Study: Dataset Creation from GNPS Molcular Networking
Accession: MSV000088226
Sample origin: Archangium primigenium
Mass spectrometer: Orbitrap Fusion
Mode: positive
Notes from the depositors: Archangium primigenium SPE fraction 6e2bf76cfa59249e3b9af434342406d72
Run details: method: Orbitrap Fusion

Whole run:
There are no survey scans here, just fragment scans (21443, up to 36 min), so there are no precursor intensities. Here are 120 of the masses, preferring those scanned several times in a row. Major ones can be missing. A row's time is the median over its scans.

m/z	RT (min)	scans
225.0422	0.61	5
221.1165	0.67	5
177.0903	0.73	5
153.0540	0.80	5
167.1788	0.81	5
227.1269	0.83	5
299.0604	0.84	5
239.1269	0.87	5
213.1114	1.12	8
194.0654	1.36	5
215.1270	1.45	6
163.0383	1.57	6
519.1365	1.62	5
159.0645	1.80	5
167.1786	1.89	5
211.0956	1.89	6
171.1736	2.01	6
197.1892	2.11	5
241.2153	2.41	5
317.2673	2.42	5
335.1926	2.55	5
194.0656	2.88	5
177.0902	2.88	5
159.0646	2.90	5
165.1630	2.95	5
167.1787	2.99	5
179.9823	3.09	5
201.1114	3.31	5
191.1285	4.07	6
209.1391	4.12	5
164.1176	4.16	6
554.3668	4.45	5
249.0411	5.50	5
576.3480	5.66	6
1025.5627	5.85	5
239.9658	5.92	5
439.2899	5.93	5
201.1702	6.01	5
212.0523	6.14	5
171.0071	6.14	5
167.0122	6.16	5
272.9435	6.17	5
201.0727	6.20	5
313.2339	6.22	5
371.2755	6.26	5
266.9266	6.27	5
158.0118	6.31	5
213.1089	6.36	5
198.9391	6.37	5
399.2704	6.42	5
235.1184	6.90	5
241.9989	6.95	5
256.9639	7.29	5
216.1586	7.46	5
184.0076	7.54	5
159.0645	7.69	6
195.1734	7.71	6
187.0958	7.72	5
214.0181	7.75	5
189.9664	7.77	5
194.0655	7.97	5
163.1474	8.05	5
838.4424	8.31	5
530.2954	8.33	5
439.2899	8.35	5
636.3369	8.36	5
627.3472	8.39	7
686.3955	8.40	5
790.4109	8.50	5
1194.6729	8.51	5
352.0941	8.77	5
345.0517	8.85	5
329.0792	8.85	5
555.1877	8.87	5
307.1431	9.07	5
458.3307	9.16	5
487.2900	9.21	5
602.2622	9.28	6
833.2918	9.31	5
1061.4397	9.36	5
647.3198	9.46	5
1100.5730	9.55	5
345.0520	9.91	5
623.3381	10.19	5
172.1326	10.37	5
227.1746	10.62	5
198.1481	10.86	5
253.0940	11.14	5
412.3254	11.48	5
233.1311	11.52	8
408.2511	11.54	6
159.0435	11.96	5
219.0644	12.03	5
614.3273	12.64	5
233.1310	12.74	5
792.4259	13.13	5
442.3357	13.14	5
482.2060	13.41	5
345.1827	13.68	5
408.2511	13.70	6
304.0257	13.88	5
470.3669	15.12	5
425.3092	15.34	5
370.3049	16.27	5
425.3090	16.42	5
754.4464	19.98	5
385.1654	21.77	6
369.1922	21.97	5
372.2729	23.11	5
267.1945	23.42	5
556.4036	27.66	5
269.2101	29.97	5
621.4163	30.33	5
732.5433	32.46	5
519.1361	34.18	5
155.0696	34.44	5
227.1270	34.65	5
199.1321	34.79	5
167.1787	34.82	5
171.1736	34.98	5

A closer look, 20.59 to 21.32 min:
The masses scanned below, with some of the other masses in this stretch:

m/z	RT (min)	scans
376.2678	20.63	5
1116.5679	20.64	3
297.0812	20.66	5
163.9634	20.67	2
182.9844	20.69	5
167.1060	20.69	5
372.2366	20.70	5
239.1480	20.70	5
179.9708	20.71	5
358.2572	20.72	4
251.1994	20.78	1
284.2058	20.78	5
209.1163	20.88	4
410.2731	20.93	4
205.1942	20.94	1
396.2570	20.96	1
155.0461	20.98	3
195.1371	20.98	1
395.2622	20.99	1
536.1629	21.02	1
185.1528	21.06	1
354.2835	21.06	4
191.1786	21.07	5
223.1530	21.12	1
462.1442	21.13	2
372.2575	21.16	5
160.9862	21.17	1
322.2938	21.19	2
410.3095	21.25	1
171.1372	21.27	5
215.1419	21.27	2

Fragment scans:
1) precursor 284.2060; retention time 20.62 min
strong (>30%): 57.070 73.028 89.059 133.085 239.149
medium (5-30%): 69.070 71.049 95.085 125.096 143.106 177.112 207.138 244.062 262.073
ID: Tentative composition C12H30NO6+. This spectrum alone may not be enough to confirm it. (p = 0.52).
Peak formulas, by exact mass: 57.070 C4H9+ | 69.070 C5H9+ | 71.049 C4H7O+ | 73.028 C3H5O2+ | 89.059 C4H9O2+ | 95.085 C7H11+ | 125.096 C8H13O+ | 133.085 C6H13O3+ | 143.106 C8H15O2+ | 239.149 C10H23O6+ (C2H7N lost)
Structure candidates for C12H26O6 [M+NH4]+, most likely first: 3,6,9,12,15-Pentaoxaheptadecan-1-ol, CCOCCOCCOCCOCCOCCO 24% | other 76%

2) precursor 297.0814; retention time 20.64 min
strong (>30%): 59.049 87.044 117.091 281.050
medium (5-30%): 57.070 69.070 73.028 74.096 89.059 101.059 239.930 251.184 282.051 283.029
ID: By mass alone: 101.059 C5H9O2+, 89.059 C4H9O2+, 87.044 C4H7O2+, 74.096 C4H12N+, 73.028 C3H5O2+, 69.070 C5H9+, 59.049 C3H7O+, 57.070 C4H9+.

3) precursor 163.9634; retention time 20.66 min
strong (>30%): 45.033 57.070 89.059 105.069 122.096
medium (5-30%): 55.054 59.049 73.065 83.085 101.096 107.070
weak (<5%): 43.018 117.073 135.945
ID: Not annotated.

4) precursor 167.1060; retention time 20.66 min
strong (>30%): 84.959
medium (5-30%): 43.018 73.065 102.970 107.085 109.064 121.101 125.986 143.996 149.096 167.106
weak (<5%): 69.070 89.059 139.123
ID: Likely formula C10H14O2 ([M+H]+, ion C10H15O2+). Much of the strong signal is not assigned to this ion.

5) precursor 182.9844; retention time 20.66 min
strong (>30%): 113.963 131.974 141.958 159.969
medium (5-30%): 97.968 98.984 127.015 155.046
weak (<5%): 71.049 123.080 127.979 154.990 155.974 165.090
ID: Probably not a sample metabolite as such: iron adduct ion, FeC5H7N2O2+. (p = 0.93)

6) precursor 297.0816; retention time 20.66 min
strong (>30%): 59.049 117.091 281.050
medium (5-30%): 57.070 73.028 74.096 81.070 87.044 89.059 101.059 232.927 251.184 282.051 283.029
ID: By mass alone: 101.059 C5H9O2+, 89.059 C4H9O2+, 87.044 C4H7O2+, 81.070 C6H9+, 74.096 C4H12N+, 73.028 C3H5O2+, 59.049 C3H7O+, 57.070 C4H9+.

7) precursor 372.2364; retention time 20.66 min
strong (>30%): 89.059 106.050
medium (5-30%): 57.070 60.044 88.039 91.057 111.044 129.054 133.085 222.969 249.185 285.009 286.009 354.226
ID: Likely formula C19H33NO6 ([M+H]+, ion C19H34NO6+). (p = 0.96).
Peak formulas, by exact mass: 57.070 C4H9+ | 60.044 C2H6NO+ | 88.039 C3H6NO2+ | 89.059 C4H9O2+ | 106.050 C3H8NO3+ | 111.044 C6H7O2+ | 129.054 C6H9O3+ | 133.085 C6H13O3+ | 249.185 C16H25O2+ | 354.226 C19H32NO5+ (H2O lost)

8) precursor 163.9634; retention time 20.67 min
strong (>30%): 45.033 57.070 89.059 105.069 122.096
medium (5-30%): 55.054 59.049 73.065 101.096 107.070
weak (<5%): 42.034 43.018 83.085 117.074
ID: Not annotated.

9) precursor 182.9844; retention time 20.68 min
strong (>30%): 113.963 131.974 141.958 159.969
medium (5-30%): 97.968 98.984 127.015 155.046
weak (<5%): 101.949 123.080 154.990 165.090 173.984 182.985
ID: Probably not a sample metabolite as such: iron adduct ion, FeC5H7N2O2+. (p = 0.93)

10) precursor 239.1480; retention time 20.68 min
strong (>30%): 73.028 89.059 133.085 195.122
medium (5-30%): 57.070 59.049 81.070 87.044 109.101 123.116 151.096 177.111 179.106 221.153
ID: Tentatively pentaethylene glycol, OCCOCCOCCOCCOCCO or a related isomer (C10H22O6, [M+H]+). (p = 0.56). Class: Organooxygen compounds.
Peak formulas, by exact mass: 57.070 C4H9+ | 59.049 C3H7O+ | 73.028 C3H5O2+ | 81.070 C6H9+ | 87.044 C4H7O2+ | 89.059 C4H9O2+ | 109.101 C8H13+ | 123.116 C9H15+ | 133.085 C6H13O3+ | 151.096 C6H15O4+ (C4H8O2 lost) | 177.111 C8H17O4+ (C2H6O2 lost) | 195.122 C8H19O5+ (C2H4O lost)
Structure candidates for C10H22O6 [M+H]+, most likely first: pentaethylene glycol, OCCOCCOCCOCCOCCO 42% | other 58%

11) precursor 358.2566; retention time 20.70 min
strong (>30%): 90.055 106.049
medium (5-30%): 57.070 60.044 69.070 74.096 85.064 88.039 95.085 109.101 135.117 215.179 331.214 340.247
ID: Likely formula C19H35NO5 ([M+H]+, ion C19H36NO5+). (p = 0.99). Class: Carboxylic acids and derivatives.
Peak formulas, by exact mass: 57.070 C4H9+ | 60.044 C2H6NO+ | 69.070 C5H9+ | 74.096 C4H12N+ | 85.064 C5H9O+ | 88.039 C3H6NO2+ | 90.055 C3H8NO2+ | 95.085 C7H11+ | 106.049 C3H8NO3+ | 109.101 C8H13+ | 135.117 C10H15+ | 215.179 C16H23+ | 340.247 C19H34NO4+ (H2O lost)

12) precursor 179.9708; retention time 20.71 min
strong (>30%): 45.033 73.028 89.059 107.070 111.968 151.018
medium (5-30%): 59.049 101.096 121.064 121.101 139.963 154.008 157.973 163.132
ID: Unassigned.

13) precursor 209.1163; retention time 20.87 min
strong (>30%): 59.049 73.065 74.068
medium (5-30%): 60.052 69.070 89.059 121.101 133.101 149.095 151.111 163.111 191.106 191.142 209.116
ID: Likely formula C12H16O3 ([M+H]+, ion C12H17O3+). (p = 0.86).
Peak formulas, by exact mass: 59.049 C3H7O+ | 69.070 C5H9+ | 73.065 C4H9O+ | 121.101 C9H13+ (C3H4O3 lost) | 133.101 C10H13+ (C2H4O3 lost) | 149.095 C10H13O+ (C2H4O2 lost) | 151.111 C10H15O+ (C2H2O2 lost) | 163.111 C11H15O+ (CH2O2 lost) | 191.106 C12H15O2+ (H2O lost) | 209.116 precursor

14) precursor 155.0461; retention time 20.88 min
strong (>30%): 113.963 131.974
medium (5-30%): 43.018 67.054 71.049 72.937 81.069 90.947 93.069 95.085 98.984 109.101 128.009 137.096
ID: Tentative composition C4H12O4P+. This spectrum alone may not be enough to confirm it. Much of the strong signal is not assigned to this ion.

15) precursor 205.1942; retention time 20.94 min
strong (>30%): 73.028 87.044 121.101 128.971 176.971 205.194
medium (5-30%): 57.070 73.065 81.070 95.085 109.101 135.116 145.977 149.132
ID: Ion formula C15H25+; adduct and structure open. Much of the strong signal is not assigned to this ion.

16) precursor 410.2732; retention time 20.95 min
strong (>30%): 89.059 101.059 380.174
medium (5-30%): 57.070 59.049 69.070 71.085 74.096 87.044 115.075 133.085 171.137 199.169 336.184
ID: By mass alone: 171.137 C10H19O2+, 133.085 C6H13O3+, 115.075 C6H11O2+, 101.059 C5H9O2+, 89.059 C4H9O2+, 87.044 C4H7O2+, 74.096 C4H12N+, 71.085 C5H11+, 69.070 C5H9+, 59.049 C3H7O+, 57.070 C4H9+. Possible markers: 89.059 (polyethylene glycol unit).

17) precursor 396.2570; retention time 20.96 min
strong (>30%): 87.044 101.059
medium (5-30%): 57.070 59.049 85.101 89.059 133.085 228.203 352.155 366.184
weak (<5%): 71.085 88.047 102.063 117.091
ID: Ranked ion formulas (unconfirmed): C18H38NO8+ 0.46. By mass alone: 133.085 C6H13O3+, 101.059 C5H9O2+, 89.059 C4H9O2+, 87.044 C4H7O2+, 85.101 C6H13+, 59.049 C3H7O+, 57.070 C4H9+.

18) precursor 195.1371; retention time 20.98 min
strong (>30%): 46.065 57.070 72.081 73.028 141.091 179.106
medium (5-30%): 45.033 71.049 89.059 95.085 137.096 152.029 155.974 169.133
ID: By mass alone: 141.091 C8H13O2+, 137.096 C9H13O+, 95.085 C7H11+, 89.059 C4H9O2+, 73.028 C3H5O2+, 72.081 C4H10N+, 71.049 C4H7O+, 57.070 C4H9+, 46.065 C2H8N+, 45.033 C2H5O+. Possible markers: 89.059 (polyethylene glycol unit).

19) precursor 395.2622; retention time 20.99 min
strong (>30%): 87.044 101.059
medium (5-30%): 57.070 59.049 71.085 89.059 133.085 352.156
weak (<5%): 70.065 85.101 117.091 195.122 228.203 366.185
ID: Tentative composition C19H39O8+. This spectrum alone may not be enough to confirm it. (p = 0.60).
Peak formulas, by exact mass: 57.070 C4H9+ | 59.049 C3H7O+ | 71.085 C5H11+ | 87.044 C4H7O2+ | 89.059 C4H9O2+ | 101.059 C5H9O2+ | 133.085 C6H13O3+

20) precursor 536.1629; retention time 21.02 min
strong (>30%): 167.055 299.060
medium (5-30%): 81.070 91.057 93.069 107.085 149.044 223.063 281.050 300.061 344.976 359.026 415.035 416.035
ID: By mass alone: 107.085 C8H11+, 93.069 C7H9+, 81.070 C6H9+.

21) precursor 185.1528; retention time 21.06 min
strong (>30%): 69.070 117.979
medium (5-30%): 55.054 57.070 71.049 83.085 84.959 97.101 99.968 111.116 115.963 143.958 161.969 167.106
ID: Likely formula C11H20O2 ([M+H]+, ion C11H21O2+). Much of the strong signal is not assigned to this ion.

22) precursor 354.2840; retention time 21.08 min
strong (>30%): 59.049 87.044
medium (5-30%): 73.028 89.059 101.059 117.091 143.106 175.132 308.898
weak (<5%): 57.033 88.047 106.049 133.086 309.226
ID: Likely formula C17H36O6 ([M+NH4]+, ion C17H40NO6+). (p = 0.82). Class: Organooxygen compounds.
Peak formulas, by exact mass: 59.049 C3H7O+ | 73.028 C3H5O2+ | 87.044 C4H7O2+ | 89.059 C4H9O2+ | 101.059 C5H9O2+ | 117.091 C6H13O2+ | 143.106 C8H15O2+ | 175.132 C9H19O3+
Structure candidates for C17H36O6 [M+NH4]+, most likely first: CCOCC(C)OCC(C)OCC(C)OCC(C)OCC(C)O 10% | CCOC(C)COC(C)COC(C)COC(C)COC(C)CO 4% | other 86%

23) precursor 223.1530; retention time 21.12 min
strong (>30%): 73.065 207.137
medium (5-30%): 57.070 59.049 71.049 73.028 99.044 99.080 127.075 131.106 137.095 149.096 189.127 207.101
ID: Likely formula C10H22O5 ([M+H]+, ion C10H23O5+). (p = 0.99).
Peak formulas, by exact mass: 57.070 C4H9+ | 59.049 C3H7O+ | 71.049 C4H7O+ | 73.028 C3H5O2+ | 73.065 C4H9O+ | 99.044 C5H7O2+ | 99.080 C6H11O+ | 127.075 C7H11O2+ | 131.106 C7H15O2+ (C3H8O3 lost) | 137.095 C9H13O+

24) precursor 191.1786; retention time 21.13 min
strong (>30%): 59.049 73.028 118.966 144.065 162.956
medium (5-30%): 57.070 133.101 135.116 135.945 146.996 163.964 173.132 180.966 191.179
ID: Tentative composition C14H23+. This spectrum alone may not be enough to confirm it. Much of the strong signal is not assigned to this ion.

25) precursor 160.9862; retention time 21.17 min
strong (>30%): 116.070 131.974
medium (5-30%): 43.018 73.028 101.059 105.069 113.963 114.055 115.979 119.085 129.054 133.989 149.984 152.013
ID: Unassigned.

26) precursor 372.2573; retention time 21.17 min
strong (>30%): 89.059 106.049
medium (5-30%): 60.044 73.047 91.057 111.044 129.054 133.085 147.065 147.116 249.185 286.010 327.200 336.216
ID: Tentative composition C16H38NO8+. This ion alone may not settle the call. (p = 0.77).
Peak formulas, by exact mass: 60.044 C2H6NO+ | 89.059 C4H9O2+ | 106.049 C3H8NO3+ | 111.044 C6H7O2+ | 129.054 C6H9O3+ | 133.085 C6H13O3+ | 147.065 C6H11O4+ | 147.116 C11H15+ | 327.200 C14H31O8+ (C2H7N lost)

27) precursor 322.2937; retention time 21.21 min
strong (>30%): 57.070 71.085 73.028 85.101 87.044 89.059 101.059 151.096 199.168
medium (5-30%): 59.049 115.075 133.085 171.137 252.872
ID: Tentatively 2-[2-(2-undecoxyethoxy)ethoxy]ethanol, CCCCCCCCCCCOCCOCCOCCO or a related isomer (C17H36O4, [M+NH4]+). (p = 0.50). Class: Organooxygen compounds.
Peak formulas, by exact mass: 57.070 C4H9+ | 59.049 C3H7O+ | 71.085 C5H11+ | 73.028 C3H5O2+ | 85.101 C6H13+ | 87.044 C4H7O2+ | 101.059 C5H9O2+ | 115.075 C6H11O2+ | 151.096 C6H15O4+ | 171.137 C10H19O2+

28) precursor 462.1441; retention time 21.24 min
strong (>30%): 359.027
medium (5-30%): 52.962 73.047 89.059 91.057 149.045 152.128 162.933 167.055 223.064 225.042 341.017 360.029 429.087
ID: Likely siloxane background ion. (p = 0.95)

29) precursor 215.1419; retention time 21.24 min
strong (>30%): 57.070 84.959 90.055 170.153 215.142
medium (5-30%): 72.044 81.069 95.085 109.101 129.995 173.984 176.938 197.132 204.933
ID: Tentative composition C15H19O+. Much of the strong signal is not assigned to this ion.

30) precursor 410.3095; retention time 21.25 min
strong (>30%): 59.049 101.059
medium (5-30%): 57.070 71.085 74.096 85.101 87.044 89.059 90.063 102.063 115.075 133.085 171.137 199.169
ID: Tentative composition C20H44NO7+. (p = 0.55).
Peak formulas, by exact mass: 57.070 C4H9+ | 59.049 C3H7O+ | 71.085 C5H11+ | 85.101 C6H13+ | 87.044 C4H7O2+ | 89.059 C4H9O2+ | 101.059 C5H9O2+ | 115.075 C6H11O2+ | 133.085 C6H13O3+ | 171.137 C10H19O2+ | 199.169 C12H23O2+

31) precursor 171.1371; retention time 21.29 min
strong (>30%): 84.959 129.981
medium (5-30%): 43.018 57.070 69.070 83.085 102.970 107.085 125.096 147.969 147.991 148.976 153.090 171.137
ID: Likely formula C10H18O2 ([M+H]+, ion C10H19O2+). Much of the strong signal is not assigned to this ion.

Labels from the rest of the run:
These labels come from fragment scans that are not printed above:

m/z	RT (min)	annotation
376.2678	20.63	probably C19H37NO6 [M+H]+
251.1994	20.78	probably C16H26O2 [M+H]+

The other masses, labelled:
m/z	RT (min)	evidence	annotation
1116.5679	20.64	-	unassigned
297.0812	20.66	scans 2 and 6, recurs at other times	unassigned (perhaps background, or a peak's tail)
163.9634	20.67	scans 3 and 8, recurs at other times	unassigned (perhaps background, or a peak's tail)
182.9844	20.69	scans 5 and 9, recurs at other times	probably an iron adduct ion (perhaps background, or a peak's tail)
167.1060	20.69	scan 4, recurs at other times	probably C10H14O2 [M+H]+ (the spectrum may be mixed) (perhaps background, or a peak's tail)
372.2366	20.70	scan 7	probably C19H33NO6 [M+H]+
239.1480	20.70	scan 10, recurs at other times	tentatively pentaethylene glycol or an isomer, C10H22O6 [M+H]+, usually a lab contaminant (perhaps background, or a peak's tail)
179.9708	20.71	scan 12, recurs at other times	unassigned (perhaps background, or a peak's tail)
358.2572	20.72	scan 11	probably C19H35NO5 [M+H]+
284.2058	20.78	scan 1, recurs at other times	tentatively C12H30NO6+ (perhaps background, or a peak's tail)
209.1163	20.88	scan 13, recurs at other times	probably C12H16O3 [M+H]+ (perhaps background, or a peak's tail)
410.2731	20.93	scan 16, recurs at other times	unassigned (perhaps background, or a peak's tail)
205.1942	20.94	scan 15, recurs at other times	probably C15H25+ (the spectrum may be mixed) (perhaps background, or a peak's tail)
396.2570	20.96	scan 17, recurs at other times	unassigned (perhaps background, or a peak's tail)
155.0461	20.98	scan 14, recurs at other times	tentatively C4H12O4P+ (the spectrum may be mixed) (perhaps background, or a peak's tail)
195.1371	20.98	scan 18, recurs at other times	unassigned (perhaps background, or a peak's tail)
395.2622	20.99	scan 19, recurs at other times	tentatively C19H39O8+ (perhaps background, or a peak's tail)
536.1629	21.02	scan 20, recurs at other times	unassigned (perhaps background, or a peak's tail)
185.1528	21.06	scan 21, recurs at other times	probably C11H20O2 [M+H]+ (the spectrum may be mixed) (perhaps background, or a peak's tail)
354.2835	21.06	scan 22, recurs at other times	probably C17H36O6 [M+NH4]+ (perhaps background, or a peak's tail)
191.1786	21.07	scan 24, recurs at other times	tentatively C14H23+ (the spectrum may be mixed) (perhaps background, or a peak's tail)
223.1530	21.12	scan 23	probably C10H22O5 [M+H]+
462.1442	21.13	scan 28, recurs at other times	probably a siloxane background ion (perhaps background, or a peak's tail)
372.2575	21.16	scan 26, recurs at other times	tentatively C16H38NO8+ (perhaps background, or a peak's tail)
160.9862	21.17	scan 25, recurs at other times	unassigned (perhaps background, or a peak's tail)
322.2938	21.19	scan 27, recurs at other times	tentatively 2-[2-(2-undecoxyethoxy)ethoxy]ethanol or an isomer, C17H36O4 [M+NH4]+, usually a lab contaminant (perhaps background, or a peak's tail)
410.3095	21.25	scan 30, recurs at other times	tentatively C20H44NO7+ (perhaps background, or a peak's tail)
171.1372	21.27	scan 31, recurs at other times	probably C10H18O2 [M+H]+ (the spectrum may be mixed) (perhaps background, or a peak's tail)
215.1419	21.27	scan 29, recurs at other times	tentatively C15H19O+ (the spectrum may be mixed) (perhaps background, or a peak's tail)